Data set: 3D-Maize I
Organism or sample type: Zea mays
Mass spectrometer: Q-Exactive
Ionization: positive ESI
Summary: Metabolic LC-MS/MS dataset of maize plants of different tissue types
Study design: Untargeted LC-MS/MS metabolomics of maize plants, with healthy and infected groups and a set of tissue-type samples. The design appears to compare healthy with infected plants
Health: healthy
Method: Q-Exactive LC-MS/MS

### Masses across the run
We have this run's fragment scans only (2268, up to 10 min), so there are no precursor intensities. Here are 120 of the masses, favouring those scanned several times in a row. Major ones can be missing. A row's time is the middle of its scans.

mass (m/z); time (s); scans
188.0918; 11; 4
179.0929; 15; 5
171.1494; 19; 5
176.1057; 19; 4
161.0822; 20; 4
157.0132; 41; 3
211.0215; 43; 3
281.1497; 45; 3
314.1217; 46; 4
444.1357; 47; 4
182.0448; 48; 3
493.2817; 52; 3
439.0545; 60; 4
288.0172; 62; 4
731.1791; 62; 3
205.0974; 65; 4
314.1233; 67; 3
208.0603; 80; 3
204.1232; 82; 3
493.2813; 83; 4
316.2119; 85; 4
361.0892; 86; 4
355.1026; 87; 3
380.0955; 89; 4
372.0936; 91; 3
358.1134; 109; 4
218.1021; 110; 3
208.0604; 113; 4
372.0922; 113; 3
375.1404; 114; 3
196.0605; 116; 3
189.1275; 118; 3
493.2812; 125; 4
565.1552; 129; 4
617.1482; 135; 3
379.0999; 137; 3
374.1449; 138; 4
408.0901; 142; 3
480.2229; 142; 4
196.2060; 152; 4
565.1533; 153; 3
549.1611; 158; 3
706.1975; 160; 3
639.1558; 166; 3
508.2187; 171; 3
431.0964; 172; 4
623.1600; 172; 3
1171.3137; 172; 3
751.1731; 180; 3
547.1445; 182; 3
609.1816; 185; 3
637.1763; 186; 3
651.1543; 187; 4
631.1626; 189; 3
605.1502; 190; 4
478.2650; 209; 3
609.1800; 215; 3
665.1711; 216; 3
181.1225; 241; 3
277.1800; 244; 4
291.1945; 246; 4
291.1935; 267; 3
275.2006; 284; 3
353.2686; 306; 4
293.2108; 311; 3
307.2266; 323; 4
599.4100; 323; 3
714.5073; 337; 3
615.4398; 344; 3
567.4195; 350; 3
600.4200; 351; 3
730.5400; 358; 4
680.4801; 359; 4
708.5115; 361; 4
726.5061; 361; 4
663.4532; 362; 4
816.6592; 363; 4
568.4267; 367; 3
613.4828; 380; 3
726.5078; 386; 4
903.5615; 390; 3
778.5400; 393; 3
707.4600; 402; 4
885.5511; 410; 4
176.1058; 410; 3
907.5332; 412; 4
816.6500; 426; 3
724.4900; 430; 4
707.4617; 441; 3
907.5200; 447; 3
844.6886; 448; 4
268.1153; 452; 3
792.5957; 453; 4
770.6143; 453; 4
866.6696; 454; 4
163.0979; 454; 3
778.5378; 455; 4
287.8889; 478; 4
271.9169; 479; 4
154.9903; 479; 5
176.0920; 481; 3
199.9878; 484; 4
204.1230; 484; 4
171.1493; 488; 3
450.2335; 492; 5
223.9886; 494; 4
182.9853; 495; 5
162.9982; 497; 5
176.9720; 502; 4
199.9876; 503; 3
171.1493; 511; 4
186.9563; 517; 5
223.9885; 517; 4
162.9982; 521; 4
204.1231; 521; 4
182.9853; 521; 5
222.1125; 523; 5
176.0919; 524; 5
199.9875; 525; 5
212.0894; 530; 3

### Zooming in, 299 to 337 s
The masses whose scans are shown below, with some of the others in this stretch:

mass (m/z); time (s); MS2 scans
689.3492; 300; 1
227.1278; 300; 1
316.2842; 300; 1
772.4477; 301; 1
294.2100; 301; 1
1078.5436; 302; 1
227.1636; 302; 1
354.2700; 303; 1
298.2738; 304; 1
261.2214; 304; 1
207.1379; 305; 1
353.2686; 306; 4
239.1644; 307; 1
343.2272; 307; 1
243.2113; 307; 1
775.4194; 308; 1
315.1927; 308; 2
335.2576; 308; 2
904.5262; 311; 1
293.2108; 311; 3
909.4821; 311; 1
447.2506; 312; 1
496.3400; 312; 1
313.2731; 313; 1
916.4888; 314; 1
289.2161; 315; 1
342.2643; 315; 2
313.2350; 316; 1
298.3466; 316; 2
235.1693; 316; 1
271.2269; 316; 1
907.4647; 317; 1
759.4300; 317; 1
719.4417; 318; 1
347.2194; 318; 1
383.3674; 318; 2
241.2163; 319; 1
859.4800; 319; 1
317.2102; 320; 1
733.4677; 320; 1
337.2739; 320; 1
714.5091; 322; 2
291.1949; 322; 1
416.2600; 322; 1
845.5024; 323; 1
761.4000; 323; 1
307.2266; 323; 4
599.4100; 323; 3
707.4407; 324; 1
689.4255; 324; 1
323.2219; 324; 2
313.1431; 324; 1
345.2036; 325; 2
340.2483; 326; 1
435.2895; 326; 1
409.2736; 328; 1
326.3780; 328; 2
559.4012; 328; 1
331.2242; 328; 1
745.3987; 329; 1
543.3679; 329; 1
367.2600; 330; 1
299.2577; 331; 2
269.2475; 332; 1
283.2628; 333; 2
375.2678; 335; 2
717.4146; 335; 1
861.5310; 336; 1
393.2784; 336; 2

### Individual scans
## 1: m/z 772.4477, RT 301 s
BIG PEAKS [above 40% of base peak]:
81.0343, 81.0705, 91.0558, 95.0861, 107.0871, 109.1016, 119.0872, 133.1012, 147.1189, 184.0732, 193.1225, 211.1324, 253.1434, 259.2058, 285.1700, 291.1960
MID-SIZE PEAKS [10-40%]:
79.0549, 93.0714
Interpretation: Low-mass fragments fit 133.1012 C10H13+, 109.1016 C8H13+, 95.0861 C7H11+, 81.0705 C6H9+, 81.0343 C5H5O+. No formula scored well. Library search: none.

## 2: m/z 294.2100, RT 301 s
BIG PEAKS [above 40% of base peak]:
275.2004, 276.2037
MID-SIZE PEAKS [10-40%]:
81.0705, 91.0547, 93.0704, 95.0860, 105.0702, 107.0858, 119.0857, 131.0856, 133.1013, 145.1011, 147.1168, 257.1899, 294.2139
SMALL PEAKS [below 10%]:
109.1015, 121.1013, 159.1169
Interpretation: Low-mass fragments fit 93.0704 C7H9+, 91.0547 C7H7+, 81.0705 C6H9+. No formula scored well. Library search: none.

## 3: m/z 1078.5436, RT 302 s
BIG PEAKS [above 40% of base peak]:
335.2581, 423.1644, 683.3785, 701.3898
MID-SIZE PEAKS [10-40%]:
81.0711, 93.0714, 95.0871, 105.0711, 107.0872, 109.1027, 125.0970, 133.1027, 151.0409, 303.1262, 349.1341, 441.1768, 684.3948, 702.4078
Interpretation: Ion formula probably C51H84NO23+.

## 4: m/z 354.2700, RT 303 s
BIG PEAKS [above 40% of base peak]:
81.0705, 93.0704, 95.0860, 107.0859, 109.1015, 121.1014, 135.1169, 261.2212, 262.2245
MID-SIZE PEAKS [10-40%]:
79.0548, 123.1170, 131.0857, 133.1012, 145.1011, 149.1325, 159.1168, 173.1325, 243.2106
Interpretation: Ion formula probably C21H37O4+. What was isolated is the M+1 isotope of that ion.

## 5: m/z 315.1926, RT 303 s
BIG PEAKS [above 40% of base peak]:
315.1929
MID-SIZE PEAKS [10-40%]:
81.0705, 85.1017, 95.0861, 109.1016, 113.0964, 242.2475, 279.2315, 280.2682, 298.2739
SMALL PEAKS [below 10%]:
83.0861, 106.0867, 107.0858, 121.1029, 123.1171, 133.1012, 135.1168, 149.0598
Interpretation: The ion is C18H28NaO3+. This ion alone may not settle the call.

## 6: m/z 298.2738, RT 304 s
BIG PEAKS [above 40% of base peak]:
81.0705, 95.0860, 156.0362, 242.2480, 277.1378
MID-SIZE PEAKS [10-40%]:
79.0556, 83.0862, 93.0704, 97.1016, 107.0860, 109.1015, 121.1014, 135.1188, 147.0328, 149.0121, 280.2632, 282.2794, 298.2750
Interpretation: Precursor loses H2O to 280.2632. The ion is C18H36NO2+.

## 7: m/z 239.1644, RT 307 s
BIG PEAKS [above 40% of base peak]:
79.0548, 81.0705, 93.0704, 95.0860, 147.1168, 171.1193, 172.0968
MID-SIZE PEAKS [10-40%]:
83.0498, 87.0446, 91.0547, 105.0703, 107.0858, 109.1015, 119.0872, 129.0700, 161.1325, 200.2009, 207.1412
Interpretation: Ion C14H23O3+, likely [M+H]+ of C14H22O3; structure open.

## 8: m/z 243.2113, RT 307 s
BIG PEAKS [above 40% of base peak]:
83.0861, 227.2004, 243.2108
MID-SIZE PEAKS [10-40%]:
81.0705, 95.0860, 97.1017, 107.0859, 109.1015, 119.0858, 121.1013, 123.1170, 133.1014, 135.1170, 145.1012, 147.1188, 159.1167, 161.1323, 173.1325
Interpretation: Ion formula probably C18H27+.

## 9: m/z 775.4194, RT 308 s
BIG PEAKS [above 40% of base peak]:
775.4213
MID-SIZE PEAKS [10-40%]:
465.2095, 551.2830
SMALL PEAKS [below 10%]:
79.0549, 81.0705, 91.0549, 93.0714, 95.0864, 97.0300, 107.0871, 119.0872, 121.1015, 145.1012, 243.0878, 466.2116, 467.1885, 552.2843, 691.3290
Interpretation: Low-mass fragments fit 145.1012 C11H13+, 121.1015 C9H13+, 91.0549 C7H7+, 81.0705 C6H9+, 79.0549 C6H7+. Often a marker: 91.0549 (benzyl or tropylium); isomers are possible. No formula scored well. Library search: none.

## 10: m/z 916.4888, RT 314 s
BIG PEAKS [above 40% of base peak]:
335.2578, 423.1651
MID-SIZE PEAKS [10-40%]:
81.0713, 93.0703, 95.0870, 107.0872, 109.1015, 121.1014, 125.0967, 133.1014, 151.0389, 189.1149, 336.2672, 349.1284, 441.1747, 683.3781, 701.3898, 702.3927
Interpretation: Ion formula probably C45H74NO18+.

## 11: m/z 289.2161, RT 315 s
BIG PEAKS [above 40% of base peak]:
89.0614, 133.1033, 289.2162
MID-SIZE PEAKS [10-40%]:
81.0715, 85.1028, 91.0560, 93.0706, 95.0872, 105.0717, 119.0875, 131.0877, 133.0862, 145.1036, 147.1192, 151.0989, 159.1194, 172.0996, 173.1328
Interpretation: The ion is C19H29O2+. This scan alone may not settle the call. Much of the strong signal is not assigned to this ion.

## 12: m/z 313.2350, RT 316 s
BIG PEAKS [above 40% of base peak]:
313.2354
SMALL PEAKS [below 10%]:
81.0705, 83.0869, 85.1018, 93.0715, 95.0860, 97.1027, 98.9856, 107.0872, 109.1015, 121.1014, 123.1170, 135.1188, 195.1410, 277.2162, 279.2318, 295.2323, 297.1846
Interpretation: Low-mass fragments fit 109.1015 C8H13+, 95.0860 C7H11+, 85.1018 C6H13+, 81.0705 C6H9+. No formula scored well. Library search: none.

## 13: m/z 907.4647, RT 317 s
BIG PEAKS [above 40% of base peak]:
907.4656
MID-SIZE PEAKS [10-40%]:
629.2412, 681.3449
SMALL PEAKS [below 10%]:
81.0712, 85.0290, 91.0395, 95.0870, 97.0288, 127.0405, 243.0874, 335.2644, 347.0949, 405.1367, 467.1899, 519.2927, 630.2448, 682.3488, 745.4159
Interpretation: Precursor loses C6H10O5 to 745.4159. Ion C45H72NaO17+, likely [M+Na]+ of C45H72O17; structure open.

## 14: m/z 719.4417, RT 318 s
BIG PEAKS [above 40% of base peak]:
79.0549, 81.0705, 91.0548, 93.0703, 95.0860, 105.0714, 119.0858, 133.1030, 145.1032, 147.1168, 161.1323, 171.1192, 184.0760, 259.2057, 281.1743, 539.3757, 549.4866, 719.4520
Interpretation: Low-mass fragments fit 147.1168 C11H15+, 95.0860 C7H11+, 93.0703 C7H9+, 81.0705 C6H9+, 79.0549 C6H7+. No formula scored well. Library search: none.

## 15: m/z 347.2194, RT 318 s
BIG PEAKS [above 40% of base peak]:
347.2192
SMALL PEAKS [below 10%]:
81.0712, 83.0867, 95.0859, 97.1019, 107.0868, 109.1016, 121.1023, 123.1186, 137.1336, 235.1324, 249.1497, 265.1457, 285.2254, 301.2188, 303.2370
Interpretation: Ion C19H32NaO4+, likely [M+Na]+ of C19H32O4; structure open.

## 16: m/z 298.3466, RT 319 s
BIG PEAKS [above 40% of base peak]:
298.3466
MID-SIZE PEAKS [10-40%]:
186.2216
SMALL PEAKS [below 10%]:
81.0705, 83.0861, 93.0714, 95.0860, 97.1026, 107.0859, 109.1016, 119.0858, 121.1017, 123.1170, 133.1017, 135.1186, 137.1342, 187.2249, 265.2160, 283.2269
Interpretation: Ion formula probably C20H44N+.

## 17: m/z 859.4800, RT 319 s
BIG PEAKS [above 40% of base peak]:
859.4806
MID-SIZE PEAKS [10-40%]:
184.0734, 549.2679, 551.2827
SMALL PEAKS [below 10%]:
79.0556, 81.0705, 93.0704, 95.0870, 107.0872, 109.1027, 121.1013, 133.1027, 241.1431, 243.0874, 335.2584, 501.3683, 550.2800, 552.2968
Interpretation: Low-mass fragments fit 121.1013 C9H13+, 93.0704 C7H9+, 81.0705 C6H9+. No formula scored well. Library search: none.

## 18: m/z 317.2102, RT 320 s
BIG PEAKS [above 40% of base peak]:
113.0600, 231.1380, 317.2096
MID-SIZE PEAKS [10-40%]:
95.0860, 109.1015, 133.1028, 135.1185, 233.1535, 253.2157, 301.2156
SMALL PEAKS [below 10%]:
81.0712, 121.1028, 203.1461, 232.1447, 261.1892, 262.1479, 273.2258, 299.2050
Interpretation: Ion formula probably C18H30NaO3+. This scan alone may not settle the call.

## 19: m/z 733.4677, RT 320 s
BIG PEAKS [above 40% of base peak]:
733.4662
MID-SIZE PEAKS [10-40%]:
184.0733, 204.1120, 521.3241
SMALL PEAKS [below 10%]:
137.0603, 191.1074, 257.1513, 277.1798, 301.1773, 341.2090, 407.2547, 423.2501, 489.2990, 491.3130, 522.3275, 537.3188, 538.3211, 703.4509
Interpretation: No formula scored well. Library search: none.

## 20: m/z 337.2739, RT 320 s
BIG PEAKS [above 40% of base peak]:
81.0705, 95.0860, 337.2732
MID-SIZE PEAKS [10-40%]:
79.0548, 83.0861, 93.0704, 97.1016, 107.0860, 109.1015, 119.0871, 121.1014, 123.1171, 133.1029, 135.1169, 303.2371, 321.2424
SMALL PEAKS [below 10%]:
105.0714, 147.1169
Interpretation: Ion C21H37O3+, likely [M+H-H2O]+ of C21H38O4; structure open.

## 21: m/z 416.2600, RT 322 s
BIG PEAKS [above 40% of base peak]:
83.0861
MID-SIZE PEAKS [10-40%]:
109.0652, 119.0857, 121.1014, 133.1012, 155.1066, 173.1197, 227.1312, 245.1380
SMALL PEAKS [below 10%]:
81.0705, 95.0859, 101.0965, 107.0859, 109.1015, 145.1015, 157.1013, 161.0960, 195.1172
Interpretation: Low-mass fragments fit 133.1012 C10H13+, 121.1014 C9H13+, 119.0857 C9H11+, 109.0652 C7H9O+, 83.0861 C6H11+. Ranked ion formulas (unconfirmed): C28H34NO2+ 0.16. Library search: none.

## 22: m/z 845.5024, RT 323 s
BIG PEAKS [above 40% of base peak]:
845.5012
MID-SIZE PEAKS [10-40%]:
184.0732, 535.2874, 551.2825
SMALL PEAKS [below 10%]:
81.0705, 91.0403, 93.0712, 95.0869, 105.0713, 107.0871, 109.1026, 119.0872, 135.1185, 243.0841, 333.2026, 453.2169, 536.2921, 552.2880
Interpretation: Low-mass fragments fit 81.0705 C6H9+. No formula scored well. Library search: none.

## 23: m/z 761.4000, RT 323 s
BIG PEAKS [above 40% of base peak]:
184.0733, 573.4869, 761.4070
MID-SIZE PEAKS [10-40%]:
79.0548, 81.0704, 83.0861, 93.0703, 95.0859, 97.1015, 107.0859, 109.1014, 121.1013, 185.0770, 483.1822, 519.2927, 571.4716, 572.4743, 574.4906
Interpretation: Low-mass fragments fit 121.1013 C9H13+, 95.0859 C7H11+, 93.0703 C7H9+, 83.0861 C6H11+, 81.0704 C6H9+. No formula scored well. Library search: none.

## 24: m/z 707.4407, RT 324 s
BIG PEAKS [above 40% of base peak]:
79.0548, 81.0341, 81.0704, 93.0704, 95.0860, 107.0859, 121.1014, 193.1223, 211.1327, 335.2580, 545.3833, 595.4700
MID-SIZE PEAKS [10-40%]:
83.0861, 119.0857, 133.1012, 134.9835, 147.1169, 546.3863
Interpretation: Low-mass fragments fit 121.1014 C9H13+, 95.0860 C7H11+, 93.0704 C7H9+, 81.0704 C6H9+, 81.0341 C5H5O+. No formula scored well. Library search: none.

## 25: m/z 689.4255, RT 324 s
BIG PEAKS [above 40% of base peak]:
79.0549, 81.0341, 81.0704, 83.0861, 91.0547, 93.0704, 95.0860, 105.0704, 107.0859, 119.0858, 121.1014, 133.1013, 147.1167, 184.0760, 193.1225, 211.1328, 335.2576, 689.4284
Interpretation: Low-mass fragments fit 107.0859 C8H11+, 95.0860 C7H11+, 93.0704 C7H9+, 81.0704 C6H9+, 81.0341 C5H5O+. Ranked ion formulas (unconfirmed): C39H61O10+ 0.77. The first would be C39H60O10 as [M+H]+. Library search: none.

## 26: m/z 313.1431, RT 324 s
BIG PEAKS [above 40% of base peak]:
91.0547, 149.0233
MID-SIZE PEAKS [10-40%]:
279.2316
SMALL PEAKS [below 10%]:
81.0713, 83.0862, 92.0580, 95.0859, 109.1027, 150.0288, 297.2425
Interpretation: [M+H]+ of C19H20O4; a weak lead is Benzyl butyl phthalate, CCCCOC(=O)c1ccccc1C(=O)OCc1ccccc1 or something close to it. Class: Benzene and substituted derivatives. This scan alone may not settle the call.

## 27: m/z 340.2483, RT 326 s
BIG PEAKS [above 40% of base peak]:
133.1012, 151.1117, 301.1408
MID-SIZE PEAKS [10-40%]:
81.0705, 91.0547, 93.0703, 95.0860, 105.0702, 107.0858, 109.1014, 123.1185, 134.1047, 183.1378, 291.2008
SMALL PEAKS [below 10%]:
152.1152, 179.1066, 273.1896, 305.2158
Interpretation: Ion C19H34NO4+, likely [M+NH4]+ of C19H30O4; structure open.

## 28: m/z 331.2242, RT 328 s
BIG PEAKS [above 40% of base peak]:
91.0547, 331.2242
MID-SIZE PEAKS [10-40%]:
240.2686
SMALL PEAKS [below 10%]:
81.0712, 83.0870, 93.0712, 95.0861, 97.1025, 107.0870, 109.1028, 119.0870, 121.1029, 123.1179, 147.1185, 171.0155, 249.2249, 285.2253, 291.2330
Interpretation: The ion is C19H32NaO3+. This ion alone may not settle the call.

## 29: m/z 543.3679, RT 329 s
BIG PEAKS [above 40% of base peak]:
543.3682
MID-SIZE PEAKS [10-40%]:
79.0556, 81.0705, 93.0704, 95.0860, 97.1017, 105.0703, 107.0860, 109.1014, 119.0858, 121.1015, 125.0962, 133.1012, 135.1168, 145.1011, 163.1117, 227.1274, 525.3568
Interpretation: The ion is C33H51O6+.

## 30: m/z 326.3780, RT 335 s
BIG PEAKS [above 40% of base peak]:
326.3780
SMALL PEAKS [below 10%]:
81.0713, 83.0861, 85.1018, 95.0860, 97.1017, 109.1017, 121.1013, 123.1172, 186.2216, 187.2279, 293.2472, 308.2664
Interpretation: Didecyl-dimethylammonium, CCCCCCCCCC[N+](C)(C)CCCCCCCCCC or a close isomer (C22H48N, [M]+).

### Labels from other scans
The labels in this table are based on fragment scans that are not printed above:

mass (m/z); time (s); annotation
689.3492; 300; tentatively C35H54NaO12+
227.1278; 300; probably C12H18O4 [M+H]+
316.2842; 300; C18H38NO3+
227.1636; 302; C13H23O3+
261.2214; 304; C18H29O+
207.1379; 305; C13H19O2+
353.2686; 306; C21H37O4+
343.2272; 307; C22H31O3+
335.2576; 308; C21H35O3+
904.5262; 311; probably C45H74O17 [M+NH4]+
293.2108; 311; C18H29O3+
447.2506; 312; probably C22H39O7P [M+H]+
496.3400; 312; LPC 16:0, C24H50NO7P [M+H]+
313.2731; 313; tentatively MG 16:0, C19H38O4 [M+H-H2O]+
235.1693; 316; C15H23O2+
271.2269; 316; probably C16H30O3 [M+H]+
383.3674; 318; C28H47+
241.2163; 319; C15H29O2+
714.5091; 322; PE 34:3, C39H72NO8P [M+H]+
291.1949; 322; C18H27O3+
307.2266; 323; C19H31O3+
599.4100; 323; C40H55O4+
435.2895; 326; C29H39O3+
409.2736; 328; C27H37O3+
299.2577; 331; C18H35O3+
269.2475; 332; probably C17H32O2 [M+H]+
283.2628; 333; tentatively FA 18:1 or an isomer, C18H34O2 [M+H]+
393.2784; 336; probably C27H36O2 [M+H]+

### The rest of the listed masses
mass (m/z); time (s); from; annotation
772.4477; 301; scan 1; unassigned
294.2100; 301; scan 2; unassigned
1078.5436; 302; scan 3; tentatively C51H84NO23+
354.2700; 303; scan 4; perhaps an isotope peak of C21H37O4+
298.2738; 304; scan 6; probably C18H36NO2+
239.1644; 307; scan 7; probably C14H22O3 [M+H]+
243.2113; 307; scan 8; tentatively C18H27+
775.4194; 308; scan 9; unassigned
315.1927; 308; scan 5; probably C18H28NaO3+
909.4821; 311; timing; probably [M+Na]+ of the molecule that gives 904.5262 (C45H74O17)
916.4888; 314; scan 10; tentatively C45H74NO18+
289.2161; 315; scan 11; probably C19H29O2+ (the spectrum may be mixed)
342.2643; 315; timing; probably [M+NH4]+ of the molecule that gives 347.2194 (C19H32O4)
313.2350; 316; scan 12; unassigned
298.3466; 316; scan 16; tentatively C20H44N+
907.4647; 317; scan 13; probably C45H72O17 [M+Na]+
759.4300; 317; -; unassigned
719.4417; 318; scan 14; unassigned
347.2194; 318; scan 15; probably C19H32O4 [M+Na]+
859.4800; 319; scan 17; unassigned
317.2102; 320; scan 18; tentatively C18H30NaO3+
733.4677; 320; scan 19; unassigned
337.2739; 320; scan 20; probably C21H38O4 [M+H-H2O]+
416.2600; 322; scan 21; unassigned
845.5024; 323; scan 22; unassigned
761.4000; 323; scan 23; unassigned
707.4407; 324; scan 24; unassigned
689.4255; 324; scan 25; unassigned
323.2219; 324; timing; probably [M+H]+ of the molecule that gives 340.2483 (C19H30O4)
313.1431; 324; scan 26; tentatively Benzyl butyl phthalate or an isomer, C19H20O4 [M+H]+, usually a lab contaminant
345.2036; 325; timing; probably [M+Na]+ of the molecule that gives 340.2483 (C19H30O4)
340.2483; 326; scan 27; probably C19H30O4 [M+NH4]+
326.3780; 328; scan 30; Didecyl-dimethylammonium or an isomer, C22H48N [M]+, usually a lab contaminant
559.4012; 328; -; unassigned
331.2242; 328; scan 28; probably C19H32NaO3+
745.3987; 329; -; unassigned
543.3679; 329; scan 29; C33H51O6+
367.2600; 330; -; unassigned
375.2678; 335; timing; probably [M+H-H2O]+ of the molecule that gives 393.2784 (C27H36O2)
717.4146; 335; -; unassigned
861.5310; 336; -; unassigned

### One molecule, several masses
- At 311 s, 2 masses probably come from one molecule, C45H74O17: 904.5262 [M+NH4]+ and 909.4821 [M+Na]+.
- At 318 s, 2 masses probably come from one molecule, C19H32O4: 347.2194 [M+Na]+ and 342.2643 [M+NH4]+.
- At 326 s, 3 masses probably come from one molecule, C19H30O4: 340.2483 [M+NH4]+, 323.2219 [M+H]+ and 345.2036 [M+Na]+.
- At 336 s, 2 masses probably come from one molecule, C27H36O2: 393.2784 [M+H]+ and 375.2678 [M+H-H2O]+.